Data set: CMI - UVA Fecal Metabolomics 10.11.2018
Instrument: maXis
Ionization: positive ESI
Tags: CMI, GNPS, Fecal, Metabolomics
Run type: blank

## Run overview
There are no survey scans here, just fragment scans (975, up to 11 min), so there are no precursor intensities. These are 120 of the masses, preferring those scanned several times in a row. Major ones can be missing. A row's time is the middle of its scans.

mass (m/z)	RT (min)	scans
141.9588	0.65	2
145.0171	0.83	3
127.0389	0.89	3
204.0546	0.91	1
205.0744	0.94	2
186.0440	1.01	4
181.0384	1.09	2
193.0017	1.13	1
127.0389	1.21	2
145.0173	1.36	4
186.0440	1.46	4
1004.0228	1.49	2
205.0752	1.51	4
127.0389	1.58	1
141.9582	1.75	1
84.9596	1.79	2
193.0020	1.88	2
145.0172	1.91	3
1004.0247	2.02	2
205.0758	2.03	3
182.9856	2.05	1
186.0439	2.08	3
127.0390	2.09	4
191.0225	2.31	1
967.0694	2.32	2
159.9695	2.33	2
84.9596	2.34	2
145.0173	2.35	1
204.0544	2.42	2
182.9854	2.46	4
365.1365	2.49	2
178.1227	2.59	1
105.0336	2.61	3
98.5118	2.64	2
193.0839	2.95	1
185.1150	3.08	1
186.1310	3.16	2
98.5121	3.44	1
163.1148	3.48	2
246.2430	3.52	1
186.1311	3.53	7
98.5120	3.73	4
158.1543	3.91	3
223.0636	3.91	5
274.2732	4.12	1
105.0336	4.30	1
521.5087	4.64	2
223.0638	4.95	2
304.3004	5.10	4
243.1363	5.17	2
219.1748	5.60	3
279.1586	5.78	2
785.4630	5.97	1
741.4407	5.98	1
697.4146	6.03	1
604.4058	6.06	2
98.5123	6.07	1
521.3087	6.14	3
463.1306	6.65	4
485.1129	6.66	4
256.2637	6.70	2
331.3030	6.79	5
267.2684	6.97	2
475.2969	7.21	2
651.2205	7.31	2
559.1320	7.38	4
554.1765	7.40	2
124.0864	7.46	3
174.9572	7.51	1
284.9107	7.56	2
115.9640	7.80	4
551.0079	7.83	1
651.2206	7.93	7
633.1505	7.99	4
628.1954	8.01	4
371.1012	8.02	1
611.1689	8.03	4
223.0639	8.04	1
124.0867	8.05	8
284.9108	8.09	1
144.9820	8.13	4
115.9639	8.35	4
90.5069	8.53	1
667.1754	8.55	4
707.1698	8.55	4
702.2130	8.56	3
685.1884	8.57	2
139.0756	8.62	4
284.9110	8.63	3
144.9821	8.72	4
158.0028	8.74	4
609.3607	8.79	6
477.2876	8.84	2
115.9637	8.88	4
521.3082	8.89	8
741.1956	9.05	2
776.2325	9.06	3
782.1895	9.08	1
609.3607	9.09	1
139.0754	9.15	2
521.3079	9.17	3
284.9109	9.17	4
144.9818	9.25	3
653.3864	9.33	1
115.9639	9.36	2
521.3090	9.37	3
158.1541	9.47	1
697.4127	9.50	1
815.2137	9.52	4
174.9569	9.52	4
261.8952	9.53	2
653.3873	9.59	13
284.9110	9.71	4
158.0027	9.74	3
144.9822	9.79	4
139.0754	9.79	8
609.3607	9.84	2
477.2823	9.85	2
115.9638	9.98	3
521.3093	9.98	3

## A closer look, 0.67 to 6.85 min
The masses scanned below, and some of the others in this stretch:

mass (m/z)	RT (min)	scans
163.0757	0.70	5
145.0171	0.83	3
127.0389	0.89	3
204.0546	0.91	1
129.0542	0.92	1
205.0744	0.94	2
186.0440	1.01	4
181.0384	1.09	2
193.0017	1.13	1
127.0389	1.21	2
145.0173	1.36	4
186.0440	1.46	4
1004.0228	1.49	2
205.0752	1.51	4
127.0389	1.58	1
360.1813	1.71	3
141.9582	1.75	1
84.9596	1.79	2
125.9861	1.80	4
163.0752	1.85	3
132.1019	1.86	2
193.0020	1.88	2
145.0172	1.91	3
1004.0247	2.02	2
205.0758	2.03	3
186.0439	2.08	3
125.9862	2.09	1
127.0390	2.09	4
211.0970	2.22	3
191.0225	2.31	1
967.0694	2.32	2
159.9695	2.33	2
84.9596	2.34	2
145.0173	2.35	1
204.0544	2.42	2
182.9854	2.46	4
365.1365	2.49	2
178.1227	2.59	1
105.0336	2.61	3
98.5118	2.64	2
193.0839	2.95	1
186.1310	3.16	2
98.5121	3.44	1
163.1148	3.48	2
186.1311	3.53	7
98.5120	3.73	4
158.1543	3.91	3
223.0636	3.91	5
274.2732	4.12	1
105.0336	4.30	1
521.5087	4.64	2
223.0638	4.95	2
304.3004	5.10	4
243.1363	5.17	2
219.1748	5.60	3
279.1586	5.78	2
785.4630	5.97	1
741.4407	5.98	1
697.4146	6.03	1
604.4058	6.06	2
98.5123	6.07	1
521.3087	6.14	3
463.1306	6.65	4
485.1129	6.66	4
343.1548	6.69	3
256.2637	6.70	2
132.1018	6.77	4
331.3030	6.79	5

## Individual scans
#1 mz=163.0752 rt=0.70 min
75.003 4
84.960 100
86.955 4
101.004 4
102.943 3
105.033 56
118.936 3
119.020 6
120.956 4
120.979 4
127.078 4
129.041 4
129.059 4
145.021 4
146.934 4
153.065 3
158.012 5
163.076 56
Ion formula C10H11O2+; adduct and structure open.

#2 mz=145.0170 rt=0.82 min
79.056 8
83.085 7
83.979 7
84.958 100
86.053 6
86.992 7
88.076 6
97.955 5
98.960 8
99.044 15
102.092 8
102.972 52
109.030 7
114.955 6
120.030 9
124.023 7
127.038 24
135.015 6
Likely inorganic or metal-containing ion.

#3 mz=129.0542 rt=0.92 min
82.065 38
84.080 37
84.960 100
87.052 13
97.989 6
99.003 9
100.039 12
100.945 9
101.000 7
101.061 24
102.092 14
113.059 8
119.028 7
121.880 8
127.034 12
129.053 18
No confident match or formula.

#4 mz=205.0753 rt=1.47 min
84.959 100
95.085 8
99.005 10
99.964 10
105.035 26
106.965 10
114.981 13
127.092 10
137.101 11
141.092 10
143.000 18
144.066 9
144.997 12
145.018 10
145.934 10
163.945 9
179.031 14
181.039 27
Likely inorganic or metal-containing ion. A better scan would help confirm this.

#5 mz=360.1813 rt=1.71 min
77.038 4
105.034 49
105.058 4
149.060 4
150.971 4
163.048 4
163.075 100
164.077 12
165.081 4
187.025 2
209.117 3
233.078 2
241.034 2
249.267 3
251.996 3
Likely Di(propylene glycol) dibenzoate, CC(COCC(C)OC(=O)c1ccccc1)OC(=O)c1ccccc1 or a close isomer (C20H22O5, [M+NH4]+). Class: Benzene and substituted derivatives.
Assigned peaks: m/z 105.034 C7H5O+ | m/z 149.060 C9H9O2+ | m/z 163.075 C10H11O2+
Candidates for C20H22O5 [M+NH4]+, with the chance of each: Di(propylene glycol) dibenzoate, CC(COCC(C)OC(=O)c1ccccc1)OC(=O)c1ccccc1 (44%) | 2-(2-benzoyloxypropoxy)propyl benzoate, CC(COC(=O)c1ccccc1)OCC(C)OC(=O)c1ccccc1 (14%) | 2-(1-benzoyloxypropan-2-yloxy)propyl benzoate, CC(COC(=O)c1ccccc1)OC(C)COC(=O)c1ccccc1 (6%) | 3-(3-benzoyloxypropoxy)propyl benzoate, O=C(OCCCOCCCOC(=O)c1ccccc1)c1ccccc1 (4%) | something else (32%)

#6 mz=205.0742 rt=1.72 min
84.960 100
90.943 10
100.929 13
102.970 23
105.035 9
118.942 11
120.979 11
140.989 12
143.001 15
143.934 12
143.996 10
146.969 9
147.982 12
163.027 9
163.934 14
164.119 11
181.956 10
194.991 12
Likely inorganic or metal-containing ion. A better scan would help confirm this.

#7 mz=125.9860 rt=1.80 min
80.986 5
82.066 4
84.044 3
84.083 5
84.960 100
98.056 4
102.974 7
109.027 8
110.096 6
Reads as calcium adduct ion (CaC3H4NO2+).

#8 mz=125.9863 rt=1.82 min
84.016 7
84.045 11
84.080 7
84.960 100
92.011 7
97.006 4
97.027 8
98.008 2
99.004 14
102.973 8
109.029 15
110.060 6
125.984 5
Likely inorganic or metal-containing ion. A better scan would help confirm this.

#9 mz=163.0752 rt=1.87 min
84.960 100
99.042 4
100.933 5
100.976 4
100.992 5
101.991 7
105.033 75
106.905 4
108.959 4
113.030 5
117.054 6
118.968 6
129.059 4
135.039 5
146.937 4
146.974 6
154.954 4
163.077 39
Ion formula C10H11O2+; adduct and structure open.

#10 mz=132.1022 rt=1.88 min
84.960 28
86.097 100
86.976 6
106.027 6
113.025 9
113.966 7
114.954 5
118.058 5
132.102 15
Ion C6H14NO2+, likely [M+H]+ of C6H13NO2; structure open. Class: Carboxylic acids and derivatives. A better scan would help confirm this.
Assigned peaks: m/z 86.097 C5H12N+ (loss of CH2O2) | m/z 132.102 C6H14NO2+ (precursor)
Candidates for C6H13NO2 [M+H]+, with the chance of each: Leucine, CC(C)CC(N)C(=O)O (25%) | something else (75%)

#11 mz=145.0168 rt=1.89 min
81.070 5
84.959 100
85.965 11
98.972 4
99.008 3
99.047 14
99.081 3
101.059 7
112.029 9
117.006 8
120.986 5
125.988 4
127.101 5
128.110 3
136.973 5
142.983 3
Likely inorganic or metal-containing ion. A better scan would help confirm this.

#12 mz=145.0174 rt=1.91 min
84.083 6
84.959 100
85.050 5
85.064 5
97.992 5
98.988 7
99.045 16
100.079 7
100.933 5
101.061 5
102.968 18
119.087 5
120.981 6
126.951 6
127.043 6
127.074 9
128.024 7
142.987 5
Likely inorganic or metal-containing ion.

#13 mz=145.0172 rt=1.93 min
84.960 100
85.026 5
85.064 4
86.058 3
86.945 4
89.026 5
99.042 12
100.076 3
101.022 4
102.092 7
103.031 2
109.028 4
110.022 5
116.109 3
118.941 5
Likely inorganic or metal-containing ion. A better scan would help confirm this.

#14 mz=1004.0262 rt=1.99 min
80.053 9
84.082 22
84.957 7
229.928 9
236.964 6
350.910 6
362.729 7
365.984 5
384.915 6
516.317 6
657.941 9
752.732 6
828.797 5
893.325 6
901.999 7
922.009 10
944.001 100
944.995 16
Precursor loses C2H4O2 to 944.001.

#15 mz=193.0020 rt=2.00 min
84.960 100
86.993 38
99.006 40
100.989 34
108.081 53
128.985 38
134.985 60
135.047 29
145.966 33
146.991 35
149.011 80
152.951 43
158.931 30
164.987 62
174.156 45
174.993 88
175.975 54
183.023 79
Reads as calcium adduct ion (CaC4H9O6+). A better scan would help confirm this.

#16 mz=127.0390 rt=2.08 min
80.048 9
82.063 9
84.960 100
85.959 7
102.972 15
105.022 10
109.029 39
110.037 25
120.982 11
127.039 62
Best ion formula, uncertain: C6H7O3+.

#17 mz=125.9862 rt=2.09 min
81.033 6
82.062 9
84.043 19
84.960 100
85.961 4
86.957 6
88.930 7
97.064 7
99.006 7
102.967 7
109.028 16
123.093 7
Likely inorganic or metal-containing ion. A better scan would help confirm this.

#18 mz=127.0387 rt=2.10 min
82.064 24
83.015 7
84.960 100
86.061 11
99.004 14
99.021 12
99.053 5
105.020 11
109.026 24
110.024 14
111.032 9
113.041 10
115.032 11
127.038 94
Best ion formula, uncertain: C6H7O3+. A better scan would help confirm this. Some main peaks are unassigned, so the spectrum may be mixed.

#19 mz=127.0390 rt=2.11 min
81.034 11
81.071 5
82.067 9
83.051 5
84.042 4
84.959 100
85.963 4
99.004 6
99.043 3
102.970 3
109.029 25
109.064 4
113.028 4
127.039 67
Best ion formula, uncertain: C6H7O3+.

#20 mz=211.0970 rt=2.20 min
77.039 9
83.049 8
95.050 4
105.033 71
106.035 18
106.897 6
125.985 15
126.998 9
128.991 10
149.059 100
Likely 2-(2-Hydroxyethoxy)ethyl benzoate, O=C(OCCOCCO)c1ccccc1 (C11H14O4, [M+H]+). Class: Benzene and substituted derivatives.
Assigned peaks: m/z 77.039 C6H5+ phenyl | m/z 83.049 C5H7O+ | m/z 95.050 C6H7O+ | m/z 105.033 C7H5O+ benzoyl | m/z 149.059 C9H9O2+ (*CCOC(=O)c1ccccc1)
Candidates for C11H14O4 [M+H]+, with the chance of each: 2-(2-Hydroxyethoxy)ethyl benzoate, O=C(OCCOCCO)c1ccccc1 (73%) | something else (27%)

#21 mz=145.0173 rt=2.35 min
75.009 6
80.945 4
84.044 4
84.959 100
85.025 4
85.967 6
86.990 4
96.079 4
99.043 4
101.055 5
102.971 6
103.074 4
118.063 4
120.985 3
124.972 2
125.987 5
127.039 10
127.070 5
Likely inorganic or metal-containing ion.

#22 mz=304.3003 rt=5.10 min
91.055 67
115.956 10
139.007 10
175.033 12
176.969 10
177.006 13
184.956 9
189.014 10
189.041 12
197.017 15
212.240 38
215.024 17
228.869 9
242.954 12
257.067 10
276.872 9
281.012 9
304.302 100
Ion formula C21H38N+; adduct and structure open.

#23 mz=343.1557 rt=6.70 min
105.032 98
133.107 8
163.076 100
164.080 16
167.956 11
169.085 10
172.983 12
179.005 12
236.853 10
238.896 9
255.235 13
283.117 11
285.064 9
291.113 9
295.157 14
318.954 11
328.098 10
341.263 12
Likely Di(propylene glycol) dibenzoate, CC(COCC(C)OC(=O)c1ccccc1)OC(=O)c1ccccc1 or a close isomer (C20H22O5, [M+H]+).
Assigned peaks: m/z 105.032 C7H5O+ | m/z 163.076 C10H11O2+
Candidates for C20H22O5 [M+H]+, with the chance of each: Di(propylene glycol) dibenzoate, CC(COCC(C)OC(=O)c1ccccc1)OC(=O)c1ccccc1 (37%) | 2-(2-benzoyloxypropoxy)propyl benzoate, CC(COC(=O)c1ccccc1)OCC(C)OC(=O)c1ccccc1 (22%) | 3-(3-benzoyloxypropoxy)propyl benzoate, O=C(OCCCOCCCOC(=O)c1ccccc1)c1ccccc1 (11%) | something else (30%)

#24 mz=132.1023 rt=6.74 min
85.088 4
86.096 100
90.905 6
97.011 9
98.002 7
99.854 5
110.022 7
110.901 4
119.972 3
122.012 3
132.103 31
Ion C6H14NO2+, likely [M+H]+ of C6H13NO2; structure open. Class: Carboxylic acids and derivatives. A better scan would help confirm this.
Assigned peaks: m/z 86.096 C5H12N+ (loss of CH2O2) | m/z 132.103 C6H14NO2+ (precursor)
Candidates for C6H13NO2 [M+H]+, with the chance of each: Leucine, CC(C)CC(N)C(=O)O (47%) | Isoleucine, CCC(C)C(N)C(=O)O (6%) | something else (47%)

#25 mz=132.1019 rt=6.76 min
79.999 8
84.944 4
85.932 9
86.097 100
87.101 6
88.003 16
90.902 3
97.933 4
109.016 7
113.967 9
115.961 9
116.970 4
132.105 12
Ion C6H14NO2+, likely [M+H]+ of C6H13NO2; structure open. Class: Carboxylic acids and derivatives. A better scan would help confirm this.
Assigned peaks: m/z 86.097 C5H12N+ (loss of CH2O2)
Candidates for C6H13NO2 [M+H]+, with the chance of each: Leucine, CC(C)CC(N)C(=O)O (47%) | Isoleucine, CCC(C)C(N)C(=O)O (6%) | something else (47%)

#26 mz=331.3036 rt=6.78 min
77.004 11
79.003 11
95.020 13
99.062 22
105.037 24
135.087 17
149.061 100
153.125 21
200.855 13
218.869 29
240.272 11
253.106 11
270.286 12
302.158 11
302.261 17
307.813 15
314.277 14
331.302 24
Precursor loses NH3 to 314.277.

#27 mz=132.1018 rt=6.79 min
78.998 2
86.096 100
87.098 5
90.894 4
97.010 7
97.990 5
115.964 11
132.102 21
Tentatively Leucine, CC(C)CC(N)C(=O)O or a related isomer (C6H13NO2, [M+H]+). Class: Carboxylic acids and derivatives.
Assigned peaks: m/z 86.096 C5H12N+ (loss of CH2O2) | m/z 132.102 C6H14NO2+ (precursor)

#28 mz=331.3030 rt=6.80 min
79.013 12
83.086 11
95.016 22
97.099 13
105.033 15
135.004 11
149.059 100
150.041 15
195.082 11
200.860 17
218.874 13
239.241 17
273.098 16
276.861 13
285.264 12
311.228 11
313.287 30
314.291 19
Fragments with one fitting formula: 83.086 C6H11+.

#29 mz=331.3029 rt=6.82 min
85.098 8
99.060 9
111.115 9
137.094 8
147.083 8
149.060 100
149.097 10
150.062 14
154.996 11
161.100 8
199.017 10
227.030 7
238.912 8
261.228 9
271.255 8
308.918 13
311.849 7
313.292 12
Precursor loses H2O to 313.292. Fragments with one fitting formula: 149.097 C10H13O+.

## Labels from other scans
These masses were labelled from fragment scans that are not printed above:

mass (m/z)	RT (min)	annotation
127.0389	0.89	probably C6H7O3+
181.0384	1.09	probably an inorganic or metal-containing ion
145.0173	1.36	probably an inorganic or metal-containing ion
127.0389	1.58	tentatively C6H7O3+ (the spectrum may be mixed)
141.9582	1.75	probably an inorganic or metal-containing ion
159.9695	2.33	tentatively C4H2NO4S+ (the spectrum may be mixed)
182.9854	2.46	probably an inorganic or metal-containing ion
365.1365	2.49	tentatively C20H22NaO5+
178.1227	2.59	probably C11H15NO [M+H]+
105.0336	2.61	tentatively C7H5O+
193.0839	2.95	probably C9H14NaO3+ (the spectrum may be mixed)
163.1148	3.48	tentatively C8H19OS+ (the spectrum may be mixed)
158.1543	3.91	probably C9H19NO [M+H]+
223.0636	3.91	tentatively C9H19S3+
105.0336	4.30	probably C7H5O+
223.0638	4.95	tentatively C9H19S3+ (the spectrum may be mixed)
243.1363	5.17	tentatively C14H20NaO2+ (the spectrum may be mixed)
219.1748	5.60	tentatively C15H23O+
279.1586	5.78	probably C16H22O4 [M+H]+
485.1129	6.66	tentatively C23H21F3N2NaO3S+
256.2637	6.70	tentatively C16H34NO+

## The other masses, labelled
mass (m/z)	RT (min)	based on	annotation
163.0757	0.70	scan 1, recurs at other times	probably C10H11O2+ (perhaps background, or a peak's tail)
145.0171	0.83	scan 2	probably an inorganic or metal-containing ion
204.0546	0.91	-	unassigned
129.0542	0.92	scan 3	unassigned
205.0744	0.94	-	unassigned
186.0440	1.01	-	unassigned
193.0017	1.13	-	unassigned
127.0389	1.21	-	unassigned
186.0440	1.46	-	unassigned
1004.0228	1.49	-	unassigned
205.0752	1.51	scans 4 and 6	probably an inorganic or metal-containing ion
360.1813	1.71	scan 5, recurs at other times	likely Di(propylene glycol) dibenzoate or an isomer, C20H22O5 [M+NH4]+, usually a lab contaminant (perhaps background, or a peak's tail)
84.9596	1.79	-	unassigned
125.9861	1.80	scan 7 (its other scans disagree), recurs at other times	probably a calcium adduct ion (perhaps background, or a peak's tail)
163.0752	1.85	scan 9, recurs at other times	probably C10H11O2+ (perhaps background, or a peak's tail)
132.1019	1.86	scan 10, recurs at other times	probably C6H13NO2 [M+H]+ (perhaps background, or a peak's tail)
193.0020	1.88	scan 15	probably a calcium adduct ion
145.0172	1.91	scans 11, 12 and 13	probably an inorganic or metal-containing ion
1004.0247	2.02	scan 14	unassigned
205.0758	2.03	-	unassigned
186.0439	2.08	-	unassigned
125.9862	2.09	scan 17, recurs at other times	probably an inorganic or metal-containing ion (perhaps background, or a peak's tail)
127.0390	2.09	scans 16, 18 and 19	tentatively C6H7O3+
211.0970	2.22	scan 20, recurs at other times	likely 2-(2-Hydroxyethoxy)ethyl benzoate, C11H14O4 [M+H]+, usually a lab contaminant (perhaps background, or a peak's tail)
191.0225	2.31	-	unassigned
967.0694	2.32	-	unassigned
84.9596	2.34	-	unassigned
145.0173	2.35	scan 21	probably an inorganic or metal-containing ion
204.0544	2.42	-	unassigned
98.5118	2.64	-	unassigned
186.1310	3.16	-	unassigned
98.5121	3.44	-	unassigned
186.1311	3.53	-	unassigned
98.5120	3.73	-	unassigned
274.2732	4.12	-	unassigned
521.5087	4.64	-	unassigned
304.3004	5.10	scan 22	probably C21H38N+
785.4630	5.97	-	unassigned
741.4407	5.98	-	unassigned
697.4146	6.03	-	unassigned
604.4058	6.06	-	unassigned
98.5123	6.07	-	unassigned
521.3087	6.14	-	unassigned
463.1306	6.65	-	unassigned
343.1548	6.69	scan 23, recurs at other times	likely Di(propylene glycol) dibenzoate or an isomer, C20H22O5 [M+H]+, usually a lab contaminant (perhaps background, or a peak's tail)
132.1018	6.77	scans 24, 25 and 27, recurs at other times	tentatively Leucine or an isomer, C6H13NO2 [M+H]+ (perhaps background, or a peak's tail)
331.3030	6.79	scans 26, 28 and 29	unassigned